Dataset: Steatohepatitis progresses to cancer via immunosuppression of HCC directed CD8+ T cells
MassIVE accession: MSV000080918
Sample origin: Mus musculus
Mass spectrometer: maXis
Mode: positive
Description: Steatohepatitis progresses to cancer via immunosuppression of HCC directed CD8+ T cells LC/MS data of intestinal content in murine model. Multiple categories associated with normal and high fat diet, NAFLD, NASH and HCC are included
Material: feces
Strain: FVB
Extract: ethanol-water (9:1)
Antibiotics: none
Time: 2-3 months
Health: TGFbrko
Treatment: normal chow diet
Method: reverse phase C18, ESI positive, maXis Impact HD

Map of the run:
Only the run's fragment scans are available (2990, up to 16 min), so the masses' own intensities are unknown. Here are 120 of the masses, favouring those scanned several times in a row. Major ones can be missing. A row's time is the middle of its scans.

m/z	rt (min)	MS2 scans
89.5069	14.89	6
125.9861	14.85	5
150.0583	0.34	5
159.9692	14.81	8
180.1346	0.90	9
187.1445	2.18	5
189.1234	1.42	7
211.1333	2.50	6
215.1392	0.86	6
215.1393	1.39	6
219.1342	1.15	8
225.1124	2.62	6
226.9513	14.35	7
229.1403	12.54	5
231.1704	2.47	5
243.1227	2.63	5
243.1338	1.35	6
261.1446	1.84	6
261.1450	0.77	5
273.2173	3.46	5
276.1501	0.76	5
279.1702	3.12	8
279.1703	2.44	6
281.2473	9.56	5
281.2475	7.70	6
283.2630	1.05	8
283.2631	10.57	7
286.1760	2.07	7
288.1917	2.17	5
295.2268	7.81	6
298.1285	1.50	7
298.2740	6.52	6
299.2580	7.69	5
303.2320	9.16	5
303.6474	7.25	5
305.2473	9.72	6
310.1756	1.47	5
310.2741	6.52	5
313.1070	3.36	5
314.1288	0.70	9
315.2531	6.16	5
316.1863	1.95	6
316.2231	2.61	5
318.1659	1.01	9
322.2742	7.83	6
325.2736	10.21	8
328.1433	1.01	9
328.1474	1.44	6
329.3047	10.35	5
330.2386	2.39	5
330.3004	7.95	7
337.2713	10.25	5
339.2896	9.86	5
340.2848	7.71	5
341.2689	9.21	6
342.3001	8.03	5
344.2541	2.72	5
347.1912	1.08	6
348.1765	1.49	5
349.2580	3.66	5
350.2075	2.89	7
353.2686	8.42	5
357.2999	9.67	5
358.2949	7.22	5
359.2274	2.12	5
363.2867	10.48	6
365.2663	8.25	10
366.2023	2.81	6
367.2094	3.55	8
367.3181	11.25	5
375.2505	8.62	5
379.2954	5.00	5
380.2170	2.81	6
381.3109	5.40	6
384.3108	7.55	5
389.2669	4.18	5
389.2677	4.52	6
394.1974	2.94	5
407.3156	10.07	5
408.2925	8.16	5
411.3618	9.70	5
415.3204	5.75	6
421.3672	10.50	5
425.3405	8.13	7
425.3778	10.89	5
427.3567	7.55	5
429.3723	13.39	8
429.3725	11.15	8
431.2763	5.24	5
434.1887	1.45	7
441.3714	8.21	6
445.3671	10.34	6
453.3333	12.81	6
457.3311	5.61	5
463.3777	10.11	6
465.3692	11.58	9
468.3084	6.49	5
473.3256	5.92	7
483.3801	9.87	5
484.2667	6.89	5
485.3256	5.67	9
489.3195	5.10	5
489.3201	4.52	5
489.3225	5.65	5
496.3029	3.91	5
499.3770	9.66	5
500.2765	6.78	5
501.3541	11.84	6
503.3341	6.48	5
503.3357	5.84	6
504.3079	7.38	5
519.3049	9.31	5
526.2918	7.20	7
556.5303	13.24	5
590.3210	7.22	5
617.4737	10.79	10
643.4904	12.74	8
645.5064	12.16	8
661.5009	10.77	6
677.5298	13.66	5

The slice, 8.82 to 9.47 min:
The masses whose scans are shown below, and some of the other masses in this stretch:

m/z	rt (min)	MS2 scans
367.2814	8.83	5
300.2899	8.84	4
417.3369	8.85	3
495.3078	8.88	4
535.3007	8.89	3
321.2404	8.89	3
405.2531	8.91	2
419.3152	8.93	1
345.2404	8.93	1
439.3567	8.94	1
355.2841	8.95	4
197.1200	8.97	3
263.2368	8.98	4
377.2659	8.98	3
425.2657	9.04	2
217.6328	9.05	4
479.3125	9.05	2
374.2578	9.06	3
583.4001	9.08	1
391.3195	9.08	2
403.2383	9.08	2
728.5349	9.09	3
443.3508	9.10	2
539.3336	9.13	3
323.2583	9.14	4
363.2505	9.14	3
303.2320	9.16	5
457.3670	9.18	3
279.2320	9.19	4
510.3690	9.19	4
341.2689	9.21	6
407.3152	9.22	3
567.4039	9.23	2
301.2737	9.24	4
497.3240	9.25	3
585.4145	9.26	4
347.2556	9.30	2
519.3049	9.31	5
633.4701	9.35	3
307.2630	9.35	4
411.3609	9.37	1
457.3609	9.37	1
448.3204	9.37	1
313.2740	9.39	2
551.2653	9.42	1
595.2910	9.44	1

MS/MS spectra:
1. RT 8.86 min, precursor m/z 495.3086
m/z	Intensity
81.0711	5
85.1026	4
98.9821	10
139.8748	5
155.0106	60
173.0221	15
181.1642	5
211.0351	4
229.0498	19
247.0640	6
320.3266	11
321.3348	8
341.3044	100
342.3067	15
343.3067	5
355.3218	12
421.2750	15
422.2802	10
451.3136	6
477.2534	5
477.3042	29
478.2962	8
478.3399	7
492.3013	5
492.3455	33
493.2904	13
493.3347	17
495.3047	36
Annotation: Ion formula probably C24H48O8P+.

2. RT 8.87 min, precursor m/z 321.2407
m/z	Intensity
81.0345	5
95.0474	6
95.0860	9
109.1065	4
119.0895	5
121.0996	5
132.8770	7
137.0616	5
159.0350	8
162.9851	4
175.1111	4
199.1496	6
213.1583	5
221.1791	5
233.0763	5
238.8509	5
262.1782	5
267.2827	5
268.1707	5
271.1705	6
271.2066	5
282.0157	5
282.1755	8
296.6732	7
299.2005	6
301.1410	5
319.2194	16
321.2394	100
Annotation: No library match. Formula: undetermined. Fragments with one fitting formula: 95.0860 C7H11+.

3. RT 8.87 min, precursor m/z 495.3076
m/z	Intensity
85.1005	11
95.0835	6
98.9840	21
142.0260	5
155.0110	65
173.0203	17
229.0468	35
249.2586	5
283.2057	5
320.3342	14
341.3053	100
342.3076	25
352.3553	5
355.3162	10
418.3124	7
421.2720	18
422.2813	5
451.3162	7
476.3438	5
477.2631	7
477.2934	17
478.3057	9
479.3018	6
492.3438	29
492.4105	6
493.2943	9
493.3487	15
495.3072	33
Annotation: Ion formula probably C24H48O8P+. Estimated probability 0.88. Class: Glycerophospholipids.
Fragment ions: 495.3072 = C24H48O8P+ precursor; 451.3162 = C23H48O6P+ loss of CO2; 421.2720 = C21H42O6P+ loss of C3H6O2; 341.3053 = C21H41O3+; 249.2586 = C18H33+; 229.0468 = C6H14O7P+; 173.0203 = C3H10O6P+; 155.0110 = C3H8O5P+; 98.9840 = H4O4P+; 85.1005 = C6H13+

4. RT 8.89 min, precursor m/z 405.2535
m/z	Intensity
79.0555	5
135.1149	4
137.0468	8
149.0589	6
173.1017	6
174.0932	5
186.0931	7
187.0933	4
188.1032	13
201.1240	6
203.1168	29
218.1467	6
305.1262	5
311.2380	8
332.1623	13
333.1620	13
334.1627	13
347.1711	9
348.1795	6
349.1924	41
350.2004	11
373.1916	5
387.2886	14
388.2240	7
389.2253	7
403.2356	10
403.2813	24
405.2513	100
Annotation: Ion formula probably C26H33N2O2+. This scan alone may not settle the call.

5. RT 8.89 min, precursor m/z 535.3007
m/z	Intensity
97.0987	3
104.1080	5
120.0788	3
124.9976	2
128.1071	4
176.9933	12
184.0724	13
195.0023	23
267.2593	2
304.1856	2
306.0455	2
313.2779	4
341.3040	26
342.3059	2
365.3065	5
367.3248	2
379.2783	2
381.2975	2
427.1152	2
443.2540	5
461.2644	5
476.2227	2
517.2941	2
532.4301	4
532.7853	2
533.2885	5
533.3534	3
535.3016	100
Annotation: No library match. Formula: undetermined. Fragments with one fitting formula: 128.1071 C7H14NO+.

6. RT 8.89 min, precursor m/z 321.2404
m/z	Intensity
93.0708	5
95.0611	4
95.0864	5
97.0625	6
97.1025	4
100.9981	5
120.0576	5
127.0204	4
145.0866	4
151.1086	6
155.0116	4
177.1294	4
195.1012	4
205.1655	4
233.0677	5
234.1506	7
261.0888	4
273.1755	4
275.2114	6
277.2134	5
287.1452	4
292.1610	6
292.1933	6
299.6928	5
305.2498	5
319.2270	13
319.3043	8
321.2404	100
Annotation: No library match. Formula: undetermined. Fragments with one fitting formula: 145.0866 C7H13O3+, 95.0864 C7H11+, 95.0611 C5H7N2+.

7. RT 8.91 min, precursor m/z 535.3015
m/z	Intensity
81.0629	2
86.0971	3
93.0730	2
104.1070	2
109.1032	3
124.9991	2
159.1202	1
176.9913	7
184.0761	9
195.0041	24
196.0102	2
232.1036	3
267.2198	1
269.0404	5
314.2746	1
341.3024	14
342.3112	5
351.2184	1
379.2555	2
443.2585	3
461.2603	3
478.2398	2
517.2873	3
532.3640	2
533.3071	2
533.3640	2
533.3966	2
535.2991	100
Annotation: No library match. Formula: undetermined. Fragments with one fitting formula: 104.1070 C5H14NO+, 86.0971 C5H12N+.

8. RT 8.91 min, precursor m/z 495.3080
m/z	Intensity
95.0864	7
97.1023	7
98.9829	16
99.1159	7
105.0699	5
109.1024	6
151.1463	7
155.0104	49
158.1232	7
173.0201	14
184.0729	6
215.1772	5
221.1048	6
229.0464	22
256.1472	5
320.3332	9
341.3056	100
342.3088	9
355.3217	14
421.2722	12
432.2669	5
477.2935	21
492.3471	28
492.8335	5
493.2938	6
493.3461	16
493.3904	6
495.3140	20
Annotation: Ion formula probably C24H48O8P+. Estimated probability 0.88. Class: Glycerophospholipids.
Fragment ions: 495.3140 = C24H48O8P+ precursor; 421.2722 = C21H42O6P+ loss of C3H6O2; 355.3217 = C22H43O3+; 341.3056 = C21H41O3+; 229.0464 = C6H14O7P+; 173.0201 = C3H10O6P+; 155.0104 = C3H8O5P+; 105.0699 = C8H9+; 99.1159 = C7H15+; 95.0864 = C7H11+

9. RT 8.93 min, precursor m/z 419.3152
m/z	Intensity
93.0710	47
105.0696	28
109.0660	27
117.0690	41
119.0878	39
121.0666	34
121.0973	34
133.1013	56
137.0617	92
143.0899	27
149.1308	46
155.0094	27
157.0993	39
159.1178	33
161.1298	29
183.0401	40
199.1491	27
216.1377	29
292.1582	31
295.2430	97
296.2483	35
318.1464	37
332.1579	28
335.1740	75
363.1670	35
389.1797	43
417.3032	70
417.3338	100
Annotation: Ion formula probably C26H43O4+.

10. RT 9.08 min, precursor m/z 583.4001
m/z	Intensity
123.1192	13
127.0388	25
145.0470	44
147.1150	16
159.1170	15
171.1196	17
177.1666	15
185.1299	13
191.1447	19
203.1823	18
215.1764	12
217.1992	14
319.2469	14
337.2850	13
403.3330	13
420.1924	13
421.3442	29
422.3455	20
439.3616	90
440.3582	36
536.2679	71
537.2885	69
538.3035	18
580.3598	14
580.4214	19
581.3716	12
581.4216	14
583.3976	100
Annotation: Ion formula probably C36H55O6+. This scan alone may not settle the call. Much of the strong signal is not assigned to this ion.

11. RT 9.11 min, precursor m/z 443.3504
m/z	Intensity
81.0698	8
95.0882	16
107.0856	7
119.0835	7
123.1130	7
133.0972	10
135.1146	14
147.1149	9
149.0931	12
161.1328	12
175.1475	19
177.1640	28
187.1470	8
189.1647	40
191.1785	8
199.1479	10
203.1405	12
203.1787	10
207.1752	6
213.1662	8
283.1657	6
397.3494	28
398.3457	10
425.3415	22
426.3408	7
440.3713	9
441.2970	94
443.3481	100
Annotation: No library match. Formula: undetermined. Precursor loses H2O to 425.3415. Fragments with one fitting formula: 161.1328 C12H17+, 133.0972 C5H13N2O2+, 107.0856 C8H11+, 81.0698 C6H9+.

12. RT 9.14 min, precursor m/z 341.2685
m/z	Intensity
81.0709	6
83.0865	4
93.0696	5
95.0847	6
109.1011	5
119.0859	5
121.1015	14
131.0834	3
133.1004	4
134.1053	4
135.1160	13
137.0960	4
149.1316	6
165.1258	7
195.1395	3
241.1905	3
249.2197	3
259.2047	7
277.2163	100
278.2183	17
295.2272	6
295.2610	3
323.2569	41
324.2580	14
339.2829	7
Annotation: C20H37O4+; most likely C20H36O4 as [M+H]+. No structure assigned. Estimated probability 0.92. Class: Fatty Acyls.
Fragment ions: 323.2569 = C20H35O3+ loss of H2O; 295.2272 = C18H31O3+ loss of C2H6O; 277.2163 = C18H29O2+; 259.2047 = C18H27O+; 149.1316 = C11H17+; 137.0960 = C9H13O+; 135.1160 = C10H15+; 121.1015 = C9H13+; 119.0859 = C9H11+; 109.1011 = C8H13+; 95.0847 = C7H11+; 93.0696 = C7H9+; 83.0865 = C6H11+; 81.0709 = C6H9+

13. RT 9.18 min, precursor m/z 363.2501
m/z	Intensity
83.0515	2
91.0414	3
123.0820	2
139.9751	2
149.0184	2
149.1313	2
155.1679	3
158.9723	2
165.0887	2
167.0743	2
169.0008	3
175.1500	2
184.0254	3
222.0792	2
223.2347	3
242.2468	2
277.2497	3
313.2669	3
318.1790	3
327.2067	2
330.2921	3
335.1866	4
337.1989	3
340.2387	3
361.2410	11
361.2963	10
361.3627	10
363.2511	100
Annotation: Appears at about the same time as scan 12, and the two masses fit one molecule, C20H36O4, as [M+H]+ there and [M+Na]+ here. So this ion is probably C20H36NaO4+.

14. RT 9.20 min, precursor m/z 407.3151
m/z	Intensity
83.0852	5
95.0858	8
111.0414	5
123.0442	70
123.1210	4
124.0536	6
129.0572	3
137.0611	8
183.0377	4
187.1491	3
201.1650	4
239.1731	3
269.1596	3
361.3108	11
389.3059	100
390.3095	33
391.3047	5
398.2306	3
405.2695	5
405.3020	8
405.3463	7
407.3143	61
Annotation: C25H43O4+; most likely C25H42O4 as [M+H]+. No structure assigned. Estimated probability 0.95.
Fragment ions: 407.3143 = C25H43O4+ precursor; 389.3059 = C25H41O3+ loss of H2O; 361.3108 = C24H41O2+ loss of CH2O2; 123.0442 = C7H7O2+; 95.0858 = C7H11+; 83.0852 = C6H11+
Structure candidates for C25H42O4 [M+H]+, most likely first: 10% O=C(O)CCCCCCCCCCCCCCCCCCc1cc(O)cc(O)c1 (in silico); 90% something else

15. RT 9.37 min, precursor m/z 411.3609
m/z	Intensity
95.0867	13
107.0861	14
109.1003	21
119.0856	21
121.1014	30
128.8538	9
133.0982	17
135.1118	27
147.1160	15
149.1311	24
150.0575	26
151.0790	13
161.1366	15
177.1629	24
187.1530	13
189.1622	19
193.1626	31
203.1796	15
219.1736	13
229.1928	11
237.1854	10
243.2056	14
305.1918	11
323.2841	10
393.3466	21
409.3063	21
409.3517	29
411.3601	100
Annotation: Ion formula probably C29H47O+.

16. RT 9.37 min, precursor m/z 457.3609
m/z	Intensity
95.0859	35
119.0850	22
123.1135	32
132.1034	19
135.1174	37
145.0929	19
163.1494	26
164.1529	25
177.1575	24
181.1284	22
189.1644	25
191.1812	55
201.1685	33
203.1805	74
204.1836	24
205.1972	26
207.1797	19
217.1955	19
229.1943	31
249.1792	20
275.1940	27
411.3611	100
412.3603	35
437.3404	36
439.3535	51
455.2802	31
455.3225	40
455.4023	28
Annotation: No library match. Formula: undetermined. Fragments with one fitting formula: 135.1174 C10H15+, 119.0850 C9H11+, 95.0859 C7H11+.

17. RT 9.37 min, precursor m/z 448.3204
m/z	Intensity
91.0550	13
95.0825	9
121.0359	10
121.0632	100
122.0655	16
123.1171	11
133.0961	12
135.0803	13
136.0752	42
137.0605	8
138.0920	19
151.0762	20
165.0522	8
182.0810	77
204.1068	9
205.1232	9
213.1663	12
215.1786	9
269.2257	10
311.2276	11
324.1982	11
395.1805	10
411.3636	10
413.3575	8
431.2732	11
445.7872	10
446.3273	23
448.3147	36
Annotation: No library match. Formula: undetermined. Fragments with one fitting formula: 151.0762 C9H11O2+, 138.0920 C8H12NO+, 137.0605 C8H9O2+, 123.1171 C9H15+, 91.0550 C7H7+.

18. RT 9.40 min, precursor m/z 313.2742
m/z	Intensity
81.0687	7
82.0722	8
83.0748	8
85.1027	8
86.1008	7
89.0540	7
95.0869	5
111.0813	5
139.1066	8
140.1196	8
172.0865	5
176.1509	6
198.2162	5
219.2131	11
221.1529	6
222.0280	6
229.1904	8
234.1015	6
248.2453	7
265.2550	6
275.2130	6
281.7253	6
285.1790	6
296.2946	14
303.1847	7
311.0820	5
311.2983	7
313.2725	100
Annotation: Ion formula probably C19H37O3+. This scan alone may not settle the call.

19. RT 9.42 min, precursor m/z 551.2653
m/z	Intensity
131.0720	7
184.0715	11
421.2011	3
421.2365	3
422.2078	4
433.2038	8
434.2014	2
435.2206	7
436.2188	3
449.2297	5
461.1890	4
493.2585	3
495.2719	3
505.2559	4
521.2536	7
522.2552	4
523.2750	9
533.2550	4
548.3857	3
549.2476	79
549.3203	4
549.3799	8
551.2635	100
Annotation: Ion formula probably C33H35N4O4+.

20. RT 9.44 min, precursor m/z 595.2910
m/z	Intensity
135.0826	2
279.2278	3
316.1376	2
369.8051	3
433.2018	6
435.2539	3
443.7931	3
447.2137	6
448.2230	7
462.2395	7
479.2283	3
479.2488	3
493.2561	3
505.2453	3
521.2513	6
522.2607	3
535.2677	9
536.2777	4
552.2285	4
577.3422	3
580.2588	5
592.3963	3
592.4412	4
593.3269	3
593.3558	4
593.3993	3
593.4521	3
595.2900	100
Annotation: Ion formula probably C35H39N4O5+. This scan alone may not settle the call.

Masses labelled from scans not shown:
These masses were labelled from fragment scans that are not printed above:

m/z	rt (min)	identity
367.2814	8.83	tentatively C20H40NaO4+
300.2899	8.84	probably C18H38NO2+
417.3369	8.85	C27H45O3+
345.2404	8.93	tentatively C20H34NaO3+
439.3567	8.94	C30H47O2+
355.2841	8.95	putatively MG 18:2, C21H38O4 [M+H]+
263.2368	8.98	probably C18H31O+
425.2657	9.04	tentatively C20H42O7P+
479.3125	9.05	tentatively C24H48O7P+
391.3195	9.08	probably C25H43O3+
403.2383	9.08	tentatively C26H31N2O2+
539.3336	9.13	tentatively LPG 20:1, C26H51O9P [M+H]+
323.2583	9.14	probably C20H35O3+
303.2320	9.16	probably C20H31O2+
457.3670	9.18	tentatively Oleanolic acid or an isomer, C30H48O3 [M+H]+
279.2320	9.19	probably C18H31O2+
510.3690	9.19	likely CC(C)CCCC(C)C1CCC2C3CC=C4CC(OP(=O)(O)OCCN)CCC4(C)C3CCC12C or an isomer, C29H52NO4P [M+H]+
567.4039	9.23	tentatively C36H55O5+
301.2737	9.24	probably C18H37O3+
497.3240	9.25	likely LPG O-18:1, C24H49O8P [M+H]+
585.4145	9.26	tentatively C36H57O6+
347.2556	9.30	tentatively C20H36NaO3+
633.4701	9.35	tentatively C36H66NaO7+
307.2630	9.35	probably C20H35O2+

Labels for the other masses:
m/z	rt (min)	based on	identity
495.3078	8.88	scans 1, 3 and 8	tentatively C24H48O8P+
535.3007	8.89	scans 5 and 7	unlabelled
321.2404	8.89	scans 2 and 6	unlabelled
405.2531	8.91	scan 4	tentatively C26H33N2O2+
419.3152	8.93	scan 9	tentatively C26H43O4+
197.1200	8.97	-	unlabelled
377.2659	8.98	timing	probably [M+Na]+ of the molecule that gives 355.2841 (putatively MG 18:2)
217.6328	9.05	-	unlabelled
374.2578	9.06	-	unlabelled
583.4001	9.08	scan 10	tentatively C36H55O6+ (the spectrum may be mixed)
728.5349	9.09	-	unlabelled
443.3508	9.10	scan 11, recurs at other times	unlabelled (perhaps background, or a peak's tail)
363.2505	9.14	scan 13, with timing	probably [M+Na]+ of the molecule that gives 341.2689 (C20H36O4)
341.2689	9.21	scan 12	probably C20H36O4 [M+H]+
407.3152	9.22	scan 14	probably C25H42O4 [M+H]+
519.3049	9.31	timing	probably [M+Na]+ of the molecule that gives 497.3240 (likely LPG O-18:1)
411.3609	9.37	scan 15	tentatively C29H47O+
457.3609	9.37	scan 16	unlabelled
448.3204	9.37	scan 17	unlabelled
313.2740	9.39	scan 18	tentatively C19H37O3+
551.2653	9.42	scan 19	tentatively C33H35N4O4+
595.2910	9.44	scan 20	tentatively C35H39N4O5+

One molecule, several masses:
- At 8.95 min, 2 masses probably come from one molecule, putatively MG 18:2 (C21H38O4): 355.2841 [M+H]+ and 377.2659 [M+Na]+.
- At 9.21 min, 2 masses probably come from one molecule, C20H36O4: 341.2689 [M+H]+ and 363.2505 [M+Na]+.
- At 9.25 min, 2 masses probably come from one molecule, likely LPG O-18:1 (C24H49O8P): 497.3240 [M+H]+ and 519.3049 [M+Na]+.